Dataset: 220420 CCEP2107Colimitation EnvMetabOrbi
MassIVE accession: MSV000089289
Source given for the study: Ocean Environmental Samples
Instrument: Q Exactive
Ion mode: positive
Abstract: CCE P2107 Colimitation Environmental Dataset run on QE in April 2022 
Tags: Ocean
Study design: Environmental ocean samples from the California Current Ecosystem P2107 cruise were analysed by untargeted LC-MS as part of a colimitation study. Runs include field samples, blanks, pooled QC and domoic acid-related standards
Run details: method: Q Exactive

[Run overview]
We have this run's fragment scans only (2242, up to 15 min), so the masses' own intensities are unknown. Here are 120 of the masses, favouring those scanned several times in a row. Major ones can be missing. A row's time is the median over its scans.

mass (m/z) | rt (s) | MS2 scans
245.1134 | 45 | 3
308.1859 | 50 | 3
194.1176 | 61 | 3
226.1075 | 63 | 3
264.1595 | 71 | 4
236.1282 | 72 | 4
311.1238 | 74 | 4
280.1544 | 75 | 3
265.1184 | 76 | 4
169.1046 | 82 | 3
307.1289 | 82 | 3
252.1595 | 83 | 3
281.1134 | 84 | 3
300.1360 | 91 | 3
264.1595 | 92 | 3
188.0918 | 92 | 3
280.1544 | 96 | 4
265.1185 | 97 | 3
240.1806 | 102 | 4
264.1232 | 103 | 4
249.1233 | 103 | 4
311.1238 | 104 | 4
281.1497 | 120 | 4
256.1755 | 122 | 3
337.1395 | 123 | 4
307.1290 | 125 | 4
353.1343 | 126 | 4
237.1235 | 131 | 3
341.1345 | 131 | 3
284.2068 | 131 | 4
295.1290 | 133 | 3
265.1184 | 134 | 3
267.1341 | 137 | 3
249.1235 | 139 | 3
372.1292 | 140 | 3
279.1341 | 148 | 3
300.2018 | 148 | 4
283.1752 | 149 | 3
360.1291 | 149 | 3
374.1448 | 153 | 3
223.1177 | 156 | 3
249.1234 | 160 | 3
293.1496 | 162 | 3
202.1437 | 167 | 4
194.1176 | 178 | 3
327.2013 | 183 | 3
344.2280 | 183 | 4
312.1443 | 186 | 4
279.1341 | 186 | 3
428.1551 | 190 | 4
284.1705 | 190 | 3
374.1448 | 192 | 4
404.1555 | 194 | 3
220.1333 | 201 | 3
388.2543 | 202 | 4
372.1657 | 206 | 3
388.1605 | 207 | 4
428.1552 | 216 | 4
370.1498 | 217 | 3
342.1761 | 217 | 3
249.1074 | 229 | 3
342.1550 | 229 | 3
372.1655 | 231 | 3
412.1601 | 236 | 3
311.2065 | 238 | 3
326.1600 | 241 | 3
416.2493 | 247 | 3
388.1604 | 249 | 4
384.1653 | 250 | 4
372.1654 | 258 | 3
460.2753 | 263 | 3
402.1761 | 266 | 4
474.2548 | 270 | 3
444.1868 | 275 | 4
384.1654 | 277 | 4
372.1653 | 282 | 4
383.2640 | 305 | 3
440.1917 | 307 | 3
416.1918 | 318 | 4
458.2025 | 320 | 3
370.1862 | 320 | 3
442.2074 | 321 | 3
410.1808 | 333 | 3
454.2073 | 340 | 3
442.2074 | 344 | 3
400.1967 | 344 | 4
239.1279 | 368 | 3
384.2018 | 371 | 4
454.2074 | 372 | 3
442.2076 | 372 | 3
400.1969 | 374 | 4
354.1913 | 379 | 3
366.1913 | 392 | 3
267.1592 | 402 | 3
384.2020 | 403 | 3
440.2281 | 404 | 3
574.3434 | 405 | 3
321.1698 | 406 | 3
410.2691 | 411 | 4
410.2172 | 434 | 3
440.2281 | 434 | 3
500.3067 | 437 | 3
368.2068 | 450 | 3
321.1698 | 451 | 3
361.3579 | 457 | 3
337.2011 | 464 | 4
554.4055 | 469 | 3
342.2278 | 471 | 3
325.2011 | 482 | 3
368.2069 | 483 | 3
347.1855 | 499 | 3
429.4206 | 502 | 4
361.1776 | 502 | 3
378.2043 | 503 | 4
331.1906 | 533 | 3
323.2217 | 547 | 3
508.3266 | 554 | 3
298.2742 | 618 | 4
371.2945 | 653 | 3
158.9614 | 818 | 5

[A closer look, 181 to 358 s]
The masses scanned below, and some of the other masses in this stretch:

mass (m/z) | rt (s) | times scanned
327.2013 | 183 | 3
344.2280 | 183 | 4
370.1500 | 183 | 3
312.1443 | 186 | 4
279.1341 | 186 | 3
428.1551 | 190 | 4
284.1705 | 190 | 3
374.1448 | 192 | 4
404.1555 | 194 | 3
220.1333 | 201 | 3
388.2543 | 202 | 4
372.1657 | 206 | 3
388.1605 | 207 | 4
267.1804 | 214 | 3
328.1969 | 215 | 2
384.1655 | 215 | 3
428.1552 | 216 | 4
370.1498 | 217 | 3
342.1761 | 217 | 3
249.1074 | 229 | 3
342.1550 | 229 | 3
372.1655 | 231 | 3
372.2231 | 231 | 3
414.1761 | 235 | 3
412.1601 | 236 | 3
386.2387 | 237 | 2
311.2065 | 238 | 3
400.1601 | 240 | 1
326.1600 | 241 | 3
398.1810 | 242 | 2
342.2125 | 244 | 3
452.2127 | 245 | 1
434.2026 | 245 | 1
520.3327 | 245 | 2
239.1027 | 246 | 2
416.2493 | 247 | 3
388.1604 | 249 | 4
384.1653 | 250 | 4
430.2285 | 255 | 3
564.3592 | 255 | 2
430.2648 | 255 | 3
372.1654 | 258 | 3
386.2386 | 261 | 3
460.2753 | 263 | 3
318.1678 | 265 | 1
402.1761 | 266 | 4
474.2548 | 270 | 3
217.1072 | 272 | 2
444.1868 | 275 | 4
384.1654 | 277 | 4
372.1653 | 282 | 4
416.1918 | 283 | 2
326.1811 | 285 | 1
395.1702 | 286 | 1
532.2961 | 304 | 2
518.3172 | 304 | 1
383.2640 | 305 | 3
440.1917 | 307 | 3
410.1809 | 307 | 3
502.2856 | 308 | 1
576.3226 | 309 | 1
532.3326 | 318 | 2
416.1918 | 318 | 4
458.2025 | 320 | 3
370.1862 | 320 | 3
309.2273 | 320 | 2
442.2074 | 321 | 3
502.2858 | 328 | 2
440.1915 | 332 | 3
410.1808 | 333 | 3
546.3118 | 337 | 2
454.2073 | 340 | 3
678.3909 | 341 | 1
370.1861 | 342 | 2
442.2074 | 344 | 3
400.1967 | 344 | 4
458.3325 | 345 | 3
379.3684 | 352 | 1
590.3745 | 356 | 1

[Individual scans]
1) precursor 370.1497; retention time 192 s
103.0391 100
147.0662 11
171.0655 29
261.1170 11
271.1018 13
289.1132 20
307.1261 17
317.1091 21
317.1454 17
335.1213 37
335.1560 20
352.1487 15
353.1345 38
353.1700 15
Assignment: Ion formula probably C17H24NO8+.

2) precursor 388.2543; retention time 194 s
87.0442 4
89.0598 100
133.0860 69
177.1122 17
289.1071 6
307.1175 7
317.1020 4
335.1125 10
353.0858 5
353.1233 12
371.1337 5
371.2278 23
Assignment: [M+NH4]+ of C16H34O9, probably Octaethylene glycol, OCCOCCOCCOCCOCCOCCOCCOCCO. Class: Organooxygen compounds.
Possible structures for C16H34O9 [M+NH4]+ (probability): Octaethylene glycol, OCCOCCOCCOCCOCCOCCOCCOCCO 0.88; none of these 0.12
Annotated peaks: 371.2278: C16H35O9+; 177.1122: C8H17O4+ from *CCOCCOCCOCCO; 133.0860: C6H13O3+ from *CCOCCOCCO; 89.0598: C4H9O2+ from *CCOCCO; 87.0442: C4H7O2+

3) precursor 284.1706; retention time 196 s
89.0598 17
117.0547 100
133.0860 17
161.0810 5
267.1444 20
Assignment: [M+NH4]+ of C11H22O7; best candidate, uncertain: COC(=O)COCCOCCOCCOCCO. Class: Carboxylic acids and derivatives.
Possible structures for C11H22O7 [M+NH4]+ (probability): COC(=O)COCCOCCOCCOCCO 0.69; none of these 0.31
Annotated peaks: 267.1444: C11H23O7+; 133.0860: C6H13O3+; 117.0547: C5H9O3+; 89.0598: C4H9O2+

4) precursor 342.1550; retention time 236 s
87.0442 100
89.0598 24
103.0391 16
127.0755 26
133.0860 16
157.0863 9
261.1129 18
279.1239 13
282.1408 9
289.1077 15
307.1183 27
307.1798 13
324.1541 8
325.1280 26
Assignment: C16H24NO7+; most likely C16H20O7 as [M+NH4]+. No structure assigned.
Annotated peaks: 325.1280: C16H21O7+; 307.1183: C16H19O6+; 289.1077: C16H17O5+; 279.1239: C15H19O5+; 261.1129: C15H17O4+; 157.0863: C8H13O3+; 133.0860: C6H13O3+; 127.0755: C7H11O2+; 103.0391: C4H7O3+; 89.0598: C4H9O2+; 87.0442: C4H7O2+

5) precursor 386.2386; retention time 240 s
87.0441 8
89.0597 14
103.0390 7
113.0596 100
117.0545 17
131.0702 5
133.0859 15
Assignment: C16H36NO9+; most likely C16H32O9 as [M+NH4]+. No structure assigned.
Annotated peaks: 133.0859: C6H13O3+; 131.0702: C6H11O3+; 117.0545: C5H9O3+; 113.0596: C6H9O2+; 103.0390: C4H7O3+; 89.0597: C4H9O2+; 87.0441: C4H7O2+

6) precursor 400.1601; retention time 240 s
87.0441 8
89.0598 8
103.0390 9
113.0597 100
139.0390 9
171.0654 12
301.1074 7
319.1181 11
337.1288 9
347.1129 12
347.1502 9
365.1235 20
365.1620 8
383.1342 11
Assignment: C18H26NO9+; most likely C18H22O9 as [M+NH4]+. No structure assigned.
Annotated peaks: 383.1342: C18H23O9+; 365.1235: C18H21O8+; 347.1129: C18H19O7+; 337.1288: C17H21O7+; 319.1181: C17H19O6+; 301.1074: C17H17O5+; 171.0654: C8H11O4+; 139.0390: C7H7O3+; 113.0597: C6H9O2+; 103.0390: C4H7O3+; 89.0598: C4H9O2+; 87.0441: C4H7O2+

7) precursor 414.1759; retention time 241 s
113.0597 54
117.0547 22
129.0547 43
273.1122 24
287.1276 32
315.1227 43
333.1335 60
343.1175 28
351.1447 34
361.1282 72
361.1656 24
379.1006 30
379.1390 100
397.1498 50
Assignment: C19H28NO9+; most likely C19H24O9 as [M+NH4]+. No structure assigned.
Annotated peaks: 397.1498: C19H25O9+; 379.1390: C19H23O8+; 361.1282: C19H21O7+; 351.1447: C18H23O7+; 343.1175: C19H19O6+; 333.1335: C18H21O6+; 315.1227: C18H19O5+; 287.1276: C17H19O4+; 273.1122: C16H17O4+; 129.0547: C6H9O3+; 117.0547: C5H9O3+; 113.0597: C6H9O2+

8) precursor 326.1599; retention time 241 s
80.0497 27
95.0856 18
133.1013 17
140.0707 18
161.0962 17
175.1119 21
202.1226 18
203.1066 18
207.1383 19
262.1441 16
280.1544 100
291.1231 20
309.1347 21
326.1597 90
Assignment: Level 3: related to the [M+H]+ ion of 3-Pyrrolidineacetic acid, 2-carboxy-4-[(1Z,3E,5R)-5-carboxy-1-methyl-1,3-hexadien-1-yl]-, (2S,3S,4S)-, CC(=CC=CC(C)C(=O)O)C1CNC(C(=O)O)C1CC(=O)O, with +CH2 (+14.0157 Da). Ion C16H24NO6+, neutral C16H23NO6. The link is tentative.
Annotated peaks: 326.1597: C16H24NO6+ precursor; 280.1544: C15H22NO4+; 262.1441: C15H20NO3+; 207.1383: C13H19O2+; 203.1066: C13H15O2+; 202.1226: C13H16NO+; 175.1119: C12H15O+; 161.0962: C11H13O+; 140.0707: C7H10NO2+; 133.1013: C10H13+; 95.0856: C7H11+; 80.0497: C5H6N+

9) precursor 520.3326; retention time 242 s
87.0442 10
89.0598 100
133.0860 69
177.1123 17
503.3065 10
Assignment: C22H46O12, seen as [M+NH4]+. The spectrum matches undecaethylene glycol, OCCOCCOCCOCCOCCOCCOCCOCCOCCOCCOCCO (MSI level 2).
Annotated peaks: 503.3065: C22H47O12+; 177.1123: C8H17O4+ from *CCOCCOCCOCCO; 133.0860: C6H13O3+ from *CCOCCOCCO; 89.0598: C4H9O2+ from *CCOCCO; 87.0442: C4H7O2+

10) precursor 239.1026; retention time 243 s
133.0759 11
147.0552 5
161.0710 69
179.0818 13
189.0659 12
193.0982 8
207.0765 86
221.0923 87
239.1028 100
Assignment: C11H15N2O4+; most likely C11H14N2O4 as [M+H]+. No structure assigned.
Possible structures for C11H14N2O4 [M+H]+ (probability): 3-[5-(3-methoxy-3-oxopropyl)pyrazin-2-yl]propanoic acid, COC(=O)CCc1cnc(CCC(=O)O)cn1 0.18; none of these 0.82
Annotated peaks: 239.1028: C11H15N2O4+ precursor; 221.0923: C11H13N2O3+; 207.0765: C10H11N2O3+; 193.0982: C10H13N2O2+; 189.0659: C10H9N2O2+; 179.0818: C9H11N2O2+; 161.0710: C9H9N2O+; 147.0552: C8H7N2O+; 133.0759: C8H9N2+

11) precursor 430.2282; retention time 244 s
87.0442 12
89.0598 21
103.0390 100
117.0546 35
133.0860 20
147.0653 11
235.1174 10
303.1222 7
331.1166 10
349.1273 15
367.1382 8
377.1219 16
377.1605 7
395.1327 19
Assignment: C17H36NO11+; most likely C17H32O11 as [M+NH4]+. No structure assigned. Class: Carboxylic acids and derivatives.
Possible structures for C17H32O11 [M+NH4]+ (probability): COC(=O)COCCOCCOCCOCCOCCOCCOCC(=O)O 0.44; none of these 0.56
Annotated peaks: 235.1174: C10H19O6+; 147.0653: C6H11O4+; 133.0860: C6H13O3+; 117.0546: C5H9O3+; 103.0390: C4H7O3+; 89.0598: C4H9O2+; 87.0442: C4H7O2+

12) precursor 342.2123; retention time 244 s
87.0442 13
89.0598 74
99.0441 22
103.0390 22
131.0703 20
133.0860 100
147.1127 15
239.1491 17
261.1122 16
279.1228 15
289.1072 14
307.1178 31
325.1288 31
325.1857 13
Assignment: C14H32NO8+; most likely C14H28O8 as [M+NH4]+. No structure assigned.
Annotated peaks: 325.1857: C14H29O8+; 239.1491: C10H23O6+; 133.0860: C6H13O3+; 131.0703: C6H11O3+; 103.0390: C4H7O3+; 99.0441: C5H7O2+; 89.0598: C4H9O2+; 87.0442: C4H7O2+

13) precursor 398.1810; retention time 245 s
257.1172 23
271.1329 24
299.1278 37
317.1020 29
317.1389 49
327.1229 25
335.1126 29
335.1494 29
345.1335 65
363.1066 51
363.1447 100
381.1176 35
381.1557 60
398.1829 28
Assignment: C19H28NO8+; most likely C19H24O8 as [M+NH4]+. No structure assigned.
Annotated peaks: 398.1829: C19H28NO8+ precursor; 381.1557: C19H25O8+; 363.1447: C19H23O7+; 345.1335: C19H21O6+; 335.1494: C18H23O6+; 335.1126: C17H19O7+; 327.1229: C19H19O5+; 317.1389: C18H21O5+; 317.1020: C17H17O6+; 299.1278: C18H19O4+; 271.1329: C17H19O3+; 257.1172: C16H17O3+

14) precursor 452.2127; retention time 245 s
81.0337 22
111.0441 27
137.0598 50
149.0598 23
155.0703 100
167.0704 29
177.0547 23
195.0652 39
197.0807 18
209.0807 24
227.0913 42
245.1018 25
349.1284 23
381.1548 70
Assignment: C19H34NO11+; most likely C19H30O11 as [M+NH4]+. No structure assigned.
Annotated peaks: 381.1548: C19H25O8+; 349.1284: C18H21O7+; 245.1018: C11H17O6+; 227.0913: C11H15O5+; 209.0807: C11H13O4+; 197.0807: C10H13O4+; 195.0652: C10H11O4+; 177.0547: C10H9O3+; 167.0704: C9H11O3+; 155.0703: C8H11O3+; 149.0598: C9H9O2+; 137.0598: C8H9O2+; 111.0441: C6H7O2+; 81.0337: C5H5O+

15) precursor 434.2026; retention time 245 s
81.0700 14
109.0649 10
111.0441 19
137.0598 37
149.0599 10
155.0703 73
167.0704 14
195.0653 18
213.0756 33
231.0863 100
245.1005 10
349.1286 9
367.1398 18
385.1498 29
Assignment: C19H32NO10+; most likely C19H28O10 as [M+NH4]+. No structure assigned.
Annotated peaks: 385.1498: C18H25O9+; 367.1398: C18H23O8+; 349.1286: C18H21O7+; 231.0863: C10H15O6+; 213.0756: C10H13O5+; 195.0653: C10H11O4+; 167.0704: C9H11O3+; 155.0703: C8H11O3+; 149.0599: C9H9O2+; 137.0598: C8H9O2+; 111.0441: C6H7O2+; 109.0649: C7H9O+; 81.0700: C6H9+

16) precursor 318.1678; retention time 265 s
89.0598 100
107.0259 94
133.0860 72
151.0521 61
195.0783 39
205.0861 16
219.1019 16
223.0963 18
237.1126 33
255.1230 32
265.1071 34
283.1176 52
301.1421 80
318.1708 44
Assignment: The ion is C12H29ClNO6+.
Annotated peaks: 318.1708: C12H29ClNO6+ precursor; 301.1421: C12H26ClO6+; 151.0521: C6H12ClO2+; 133.0860: C6H13O3+; 107.0259: C4H8ClO+; 89.0598: C4H9O2+

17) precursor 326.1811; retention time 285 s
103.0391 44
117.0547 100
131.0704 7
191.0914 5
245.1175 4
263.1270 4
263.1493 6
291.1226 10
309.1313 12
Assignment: C13H28NO8+; most likely C13H24O8 as [M+NH4]+. No structure assigned. Class: Carboxylic acids and derivatives.
Annotated peaks: 263.1493: C12H23O6+; 191.0914: C8H15O5+; 131.0704: C6H11O3+; 117.0547: C5H9O3+; 103.0391: C4H7O3+

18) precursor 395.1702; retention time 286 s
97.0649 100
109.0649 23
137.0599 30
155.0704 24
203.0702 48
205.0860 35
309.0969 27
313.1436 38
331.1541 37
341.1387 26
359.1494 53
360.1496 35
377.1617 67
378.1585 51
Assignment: C20H27O8+; most likely C20H26O8 as [M+H]+. No structure assigned.
Annotated peaks: 359.1494: C20H23O6+; 341.1387: C20H21O5+; 331.1541: C19H23O5+; 313.1436: C19H21O4+; 309.0969: C15H17O7+; 205.0860: C12H13O3+; 203.0702: C12H11O3+; 155.0704: C8H11O3+; 137.0599: C8H9O2+; 109.0649: C7H9O+; 97.0649: C6H9O+

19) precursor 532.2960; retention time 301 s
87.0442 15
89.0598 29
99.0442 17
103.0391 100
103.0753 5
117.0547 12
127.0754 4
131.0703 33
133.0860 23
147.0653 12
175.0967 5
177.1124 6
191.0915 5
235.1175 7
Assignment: C22H46NO13+; most likely C22H42O13 as [M+NH4]+. No structure assigned. Class: Carboxylic acids and derivatives.
Possible structures for C22H42O13 [M+NH4]+ (probability): COC(=O)CCOCCOCCOCCOCCOCCOCCOCCOCCOCC(=O)O 0.21; O=CCOCCOCCOCCOCCOCCOCCOCCOCCOCCOCC(=O)O 0.18; COC(=O)COCCOCCOCCOCCOCCOCCOCCOCCOCC(=O)OC 0.06; CC(=O)OCCOCCOCCOCCOCCOCCOCCOCCOCCOCC(=O)O 0.06; none of these 0.49
Annotated peaks: 235.1175: C10H19O6+; 191.0915: C8H15O5+; 177.1124: C8H17O4+; 175.0967: C8H15O4+; 147.0653: C6H11O4+; 133.0860: C6H13O3+; 131.0703: C6H11O3+; 127.0754: C7H11O2+; 117.0547: C5H9O3+; 103.0753: C5H11O2+; 103.0391: C4H7O3+; 99.0442: C5H7O2+; 89.0598: C4H9O2+; 87.0442: C4H7O2+

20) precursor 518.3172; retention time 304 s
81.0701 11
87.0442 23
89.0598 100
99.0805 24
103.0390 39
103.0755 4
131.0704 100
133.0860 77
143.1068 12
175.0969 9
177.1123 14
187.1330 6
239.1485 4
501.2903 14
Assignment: C22H48NO12+; most likely C22H44O12 as [M+NH4]+. No structure assigned. Class: Carboxylic acids and derivatives.
Possible structures for C22H44O12 [M+NH4]+ (probability): CCOC(=O)COCCOCCOCCOCCOCCOCCOCCOCCOCCO (in silico) 0.16; COC(=O)CCOCCOCCOCCOCCOCCOCCOCCOCCOCCO 0.04; none of these 0.80
Annotated peaks: 501.2903: C22H45O12+; 239.1485: C10H23O6+; 187.1330: C10H19O3+; 177.1123: C8H17O4+; 175.0969: C8H15O4+; 143.1068: C8H15O2+; 133.0860: C6H13O3+; 131.0704: C6H11O3+; 103.0755: C5H11O2+; 103.0390: C4H7O3+; 99.0805: C6H11O+; 89.0598: C4H9O2+; 87.0442: C4H7O2+; 81.0701: C6H9+

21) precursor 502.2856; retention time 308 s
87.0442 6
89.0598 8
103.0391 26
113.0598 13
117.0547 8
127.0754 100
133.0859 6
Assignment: C21H44NO12+; most likely C21H40O12 as [M+NH4]+. No structure assigned.
Annotated peaks: 133.0859: C6H13O3+; 127.0754: C7H11O2+; 117.0547: C5H9O3+; 113.0598: C6H9O2+; 103.0391: C4H7O3+; 89.0598: C4H9O2+; 87.0442: C4H7O2+

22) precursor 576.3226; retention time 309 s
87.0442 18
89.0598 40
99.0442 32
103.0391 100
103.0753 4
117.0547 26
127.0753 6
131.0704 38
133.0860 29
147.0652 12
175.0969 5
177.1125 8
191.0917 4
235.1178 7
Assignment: C24H50NO14+; most likely C24H46O14 as [M+NH4]+. No structure assigned. Class: Carboxylic acids and derivatives.
Annotated peaks: 235.1178: C10H19O6+; 191.0917: C8H15O5+; 177.1125: C8H17O4+; 175.0969: C8H15O4+; 147.0652: C6H11O4+; 133.0860: C6H13O3+; 131.0704: C6H11O3+; 127.0753: C7H11O2+; 117.0547: C5H9O3+; 103.0753: C5H11O2+; 103.0391: C4H7O3+; 99.0442: C5H7O2+; 89.0598: C4H9O2+; 87.0442: C4H7O2+

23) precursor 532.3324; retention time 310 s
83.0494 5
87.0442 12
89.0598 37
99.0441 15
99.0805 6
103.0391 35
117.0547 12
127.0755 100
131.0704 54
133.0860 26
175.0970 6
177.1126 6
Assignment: C23H50NO12+; most likely C23H46O12 as [M+NH4]+. No structure assigned.
Annotated peaks: 177.1126: C8H17O4+; 175.0970: C8H15O4+; 133.0860: C6H13O3+; 131.0704: C6H11O3+; 127.0755: C7H11O2+; 117.0547: C5H9O3+; 103.0391: C4H7O3+; 99.0805: C6H11O+; 99.0441: C5H7O2+; 89.0598: C4H9O2+; 87.0442: C4H7O2+; 83.0494: C5H7O+

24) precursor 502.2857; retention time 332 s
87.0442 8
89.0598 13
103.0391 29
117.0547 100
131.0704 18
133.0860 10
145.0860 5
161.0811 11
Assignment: C21H44NO12+; most likely C21H40O12 as [M+NH4]+. No structure assigned.
Possible structures for C21H40O12 [M+NH4]+ (probability): COC(=O)CCOCCOCCOCCOCCOCCOCCOCCOCC(=O)OC 0.12; CCOC(=O)COCCOCCOCCOCCOCCOCCOCCOCC(=O)OC (in silico) 0.11; COC(=O)CCOCCOCCOCCOCCOCCOCCOCCOCCC(=O)O 0.06; CCOC(=O)CCOCCOCCOCCOCCOCCOCCOCCOCC(=O)O 0.04; none of these 0.67
Annotated peaks: 161.0811: C7H13O4+; 145.0860: C7H13O3+; 133.0860: C6H13O3+; 131.0704: C6H11O3+; 117.0547: C5H9O3+; 103.0391: C4H7O3+; 89.0598: C4H9O2+; 87.0442: C4H7O2+

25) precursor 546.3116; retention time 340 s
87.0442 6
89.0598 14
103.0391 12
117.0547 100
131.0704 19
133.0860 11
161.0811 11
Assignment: C23H48NO13+; most likely C23H44O13 as [M+NH4]+. No structure assigned. Class: Carboxylic acids and derivatives.
Possible structures for C23H44O13 [M+NH4]+ (probability): COC(=O)CCOCCOCCOCCOCCOCCOCCOCCOCCOCCC(=O)O 0.18; COC(=O)CCOCCOCCOCCOCCOCCOCCOCCOCCOCC(=O)OC 0.06; none of these 0.76
Annotated peaks: 161.0811: C7H13O4+; 133.0860: C6H13O3+; 131.0704: C6H11O3+; 117.0547: C5H9O3+; 103.0391: C4H7O3+; 89.0598: C4H9O2+; 87.0442: C4H7O2+

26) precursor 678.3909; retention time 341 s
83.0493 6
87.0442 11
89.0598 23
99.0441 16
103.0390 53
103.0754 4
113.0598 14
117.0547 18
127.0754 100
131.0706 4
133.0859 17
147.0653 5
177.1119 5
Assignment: Ion formula probably C29H60NO16+.
Annotated peaks: 177.1119: C8H17O4+; 147.0653: C6H11O4+; 133.0859: C6H13O3+; 131.0706: C6H11O3+; 127.0754: C7H11O2+; 117.0547: C5H9O3+; 113.0598: C6H9O2+; 103.0754: C5H11O2+; 103.0390: C4H7O3+; 99.0441: C5H7O2+; 89.0598: C4H9O2+; 87.0442: C4H7O2+; 83.0493: C5H7O+

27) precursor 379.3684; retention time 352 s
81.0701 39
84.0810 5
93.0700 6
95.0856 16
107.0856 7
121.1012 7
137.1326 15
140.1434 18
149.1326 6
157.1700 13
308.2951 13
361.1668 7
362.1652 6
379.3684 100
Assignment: C24H47N2O+; most likely C24H46N2O as [M+H]+. No structure assigned.
Annotated peaks: 379.3684: C24H47N2O+ precursor; 308.2951: C20H38NO+; 157.1700: C9H21N2+; 149.1326: C11H17+; 140.1434: C9H18N+; 137.1326: C10H17+; 121.1012: C9H13+; 107.0856: C8H11+; 95.0856: C7H11+; 93.0700: C7H9+; 84.0810: C5H10N+; 81.0701: C6H9+

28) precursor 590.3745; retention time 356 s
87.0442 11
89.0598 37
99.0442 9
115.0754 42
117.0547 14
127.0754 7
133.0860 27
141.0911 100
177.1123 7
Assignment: C26H56NO13+; most likely C26H52O13 as [M+NH4]+. No structure assigned.
Annotated peaks: 177.1123: C8H17O4+; 141.0911: C8H13O2+; 133.0860: C6H13O3+; 127.0754: C7H11O2+; 117.0547: C5H9O3+; 115.0754: C6H11O2+; 99.0442: C5H7O2+; 89.0598: C4H9O2+; 87.0442: C4H7O2+

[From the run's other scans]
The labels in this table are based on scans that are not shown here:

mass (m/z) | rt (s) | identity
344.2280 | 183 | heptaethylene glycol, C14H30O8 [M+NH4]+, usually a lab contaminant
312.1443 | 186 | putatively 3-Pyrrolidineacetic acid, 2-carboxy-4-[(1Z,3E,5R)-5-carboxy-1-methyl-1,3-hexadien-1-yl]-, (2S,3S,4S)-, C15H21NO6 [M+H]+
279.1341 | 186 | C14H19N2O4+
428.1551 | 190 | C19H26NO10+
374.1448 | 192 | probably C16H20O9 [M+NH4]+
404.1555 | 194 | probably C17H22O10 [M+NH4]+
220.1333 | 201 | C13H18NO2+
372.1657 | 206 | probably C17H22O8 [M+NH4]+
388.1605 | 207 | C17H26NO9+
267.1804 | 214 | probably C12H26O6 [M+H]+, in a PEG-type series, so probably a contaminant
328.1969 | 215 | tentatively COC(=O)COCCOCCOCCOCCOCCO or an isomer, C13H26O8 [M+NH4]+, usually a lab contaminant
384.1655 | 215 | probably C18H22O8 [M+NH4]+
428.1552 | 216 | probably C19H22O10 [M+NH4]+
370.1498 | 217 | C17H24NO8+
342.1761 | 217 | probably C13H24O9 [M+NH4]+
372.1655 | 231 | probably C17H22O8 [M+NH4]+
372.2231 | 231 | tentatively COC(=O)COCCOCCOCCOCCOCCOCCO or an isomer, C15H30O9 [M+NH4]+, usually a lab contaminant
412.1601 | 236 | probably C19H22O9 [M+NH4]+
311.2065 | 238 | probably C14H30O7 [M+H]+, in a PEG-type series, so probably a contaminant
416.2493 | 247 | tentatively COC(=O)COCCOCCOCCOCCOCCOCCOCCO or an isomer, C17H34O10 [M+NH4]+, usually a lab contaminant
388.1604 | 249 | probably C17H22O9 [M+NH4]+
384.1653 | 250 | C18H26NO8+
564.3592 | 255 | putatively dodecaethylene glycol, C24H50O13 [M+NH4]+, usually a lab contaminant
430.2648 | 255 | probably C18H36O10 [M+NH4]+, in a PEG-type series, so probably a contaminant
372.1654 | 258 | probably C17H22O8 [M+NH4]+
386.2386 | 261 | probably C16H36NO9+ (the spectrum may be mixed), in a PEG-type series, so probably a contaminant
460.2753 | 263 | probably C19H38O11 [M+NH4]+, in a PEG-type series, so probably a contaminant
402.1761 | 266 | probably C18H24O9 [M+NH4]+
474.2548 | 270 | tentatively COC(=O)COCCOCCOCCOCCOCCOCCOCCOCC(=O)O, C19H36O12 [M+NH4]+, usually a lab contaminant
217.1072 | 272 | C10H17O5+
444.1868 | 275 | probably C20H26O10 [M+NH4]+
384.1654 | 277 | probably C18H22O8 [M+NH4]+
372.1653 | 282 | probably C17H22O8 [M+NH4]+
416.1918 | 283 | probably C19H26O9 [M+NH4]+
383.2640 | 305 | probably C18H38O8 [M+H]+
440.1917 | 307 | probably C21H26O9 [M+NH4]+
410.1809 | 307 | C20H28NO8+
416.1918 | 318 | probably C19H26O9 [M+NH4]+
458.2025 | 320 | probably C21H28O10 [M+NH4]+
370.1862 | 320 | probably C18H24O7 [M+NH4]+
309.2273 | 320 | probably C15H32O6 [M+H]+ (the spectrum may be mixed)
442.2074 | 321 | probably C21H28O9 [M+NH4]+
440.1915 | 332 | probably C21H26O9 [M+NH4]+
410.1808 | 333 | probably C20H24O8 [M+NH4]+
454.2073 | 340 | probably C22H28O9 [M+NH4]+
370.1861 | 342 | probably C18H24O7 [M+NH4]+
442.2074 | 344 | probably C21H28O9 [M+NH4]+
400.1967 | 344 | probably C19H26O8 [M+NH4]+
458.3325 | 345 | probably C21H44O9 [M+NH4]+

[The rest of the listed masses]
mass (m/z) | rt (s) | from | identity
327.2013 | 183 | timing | probably [M+H]+ of the molecule that gives 344.2280 (heptaethylene glycol), usually a lab contaminant
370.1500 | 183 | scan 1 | tentatively C17H24NO8+
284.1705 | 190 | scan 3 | tentatively COC(=O)COCCOCCOCCOCCO, C11H22O7 [M+NH4]+, usually a lab contaminant
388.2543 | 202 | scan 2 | likely Octaethylene glycol, C16H34O9 [M+NH4]+, usually a lab contaminant
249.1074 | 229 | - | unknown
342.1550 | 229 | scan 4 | probably C16H20O7 [M+NH4]+
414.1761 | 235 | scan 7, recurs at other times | probably C19H24O9 [M+NH4]+ (perhaps background, or a peak's tail)
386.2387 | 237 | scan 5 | probably C16H32O9 [M+NH4]+, in a PEG-type series, so probably a contaminant
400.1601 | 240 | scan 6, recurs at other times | probably C18H22O9 [M+NH4]+ (perhaps background, or a peak's tail)
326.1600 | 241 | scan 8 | probably C16H23NO6 [M+H]+
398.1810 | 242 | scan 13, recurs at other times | probably C19H24O8 [M+NH4]+ (perhaps background, or a peak's tail)
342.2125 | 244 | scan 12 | probably C14H28O8 [M+NH4]+
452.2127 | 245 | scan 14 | probably C19H30O11 [M+NH4]+
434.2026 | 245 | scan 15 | probably C19H28O10 [M+NH4]+
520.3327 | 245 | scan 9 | putatively undecaethylene glycol, C22H46O12 [M+NH4]+, usually a lab contaminant
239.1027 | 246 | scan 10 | probably C11H14N2O4 [M+H]+
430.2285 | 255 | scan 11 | probably C17H32O11 [M+NH4]+
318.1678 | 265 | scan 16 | C12H29ClNO6+
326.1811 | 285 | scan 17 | probably C13H24O8 [M+NH4]+, in a PEG-type series, so probably a contaminant
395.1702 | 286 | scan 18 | probably C20H26O8 [M+H]+
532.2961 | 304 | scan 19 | probably C22H42O13 [M+NH4]+
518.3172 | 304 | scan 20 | probably C22H44O12 [M+NH4]+, in a PEG-type series, so probably a contaminant
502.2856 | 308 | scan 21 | probably C21H40O12 [M+NH4]+, in a PEG-type series, so probably a contaminant
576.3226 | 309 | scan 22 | probably C24H46O14 [M+NH4]+
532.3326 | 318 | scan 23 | probably C23H46O12 [M+NH4]+, in a PEG-type series, so probably a contaminant
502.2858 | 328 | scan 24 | probably C21H40O12 [M+NH4]+, in a PEG-type series, so probably a contaminant
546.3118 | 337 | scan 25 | probably C23H44O13 [M+NH4]+, in a PEG-type series, so probably a contaminant
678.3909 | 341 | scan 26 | tentatively C29H60NO16+, in a PEG-type series, so probably a contaminant
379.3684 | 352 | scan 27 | probably C24H46N2O [M+H]+
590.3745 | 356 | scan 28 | probably C26H52O13 [M+NH4]+, in a PEG-type series, so probably a contaminant

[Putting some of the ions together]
- At 183 s, 2 masses probably come from one molecule, heptaethylene glycol (C14H30O8), usually a lab contaminant: 344.2280 [M+NH4]+ and 327.2013 [M+H]+.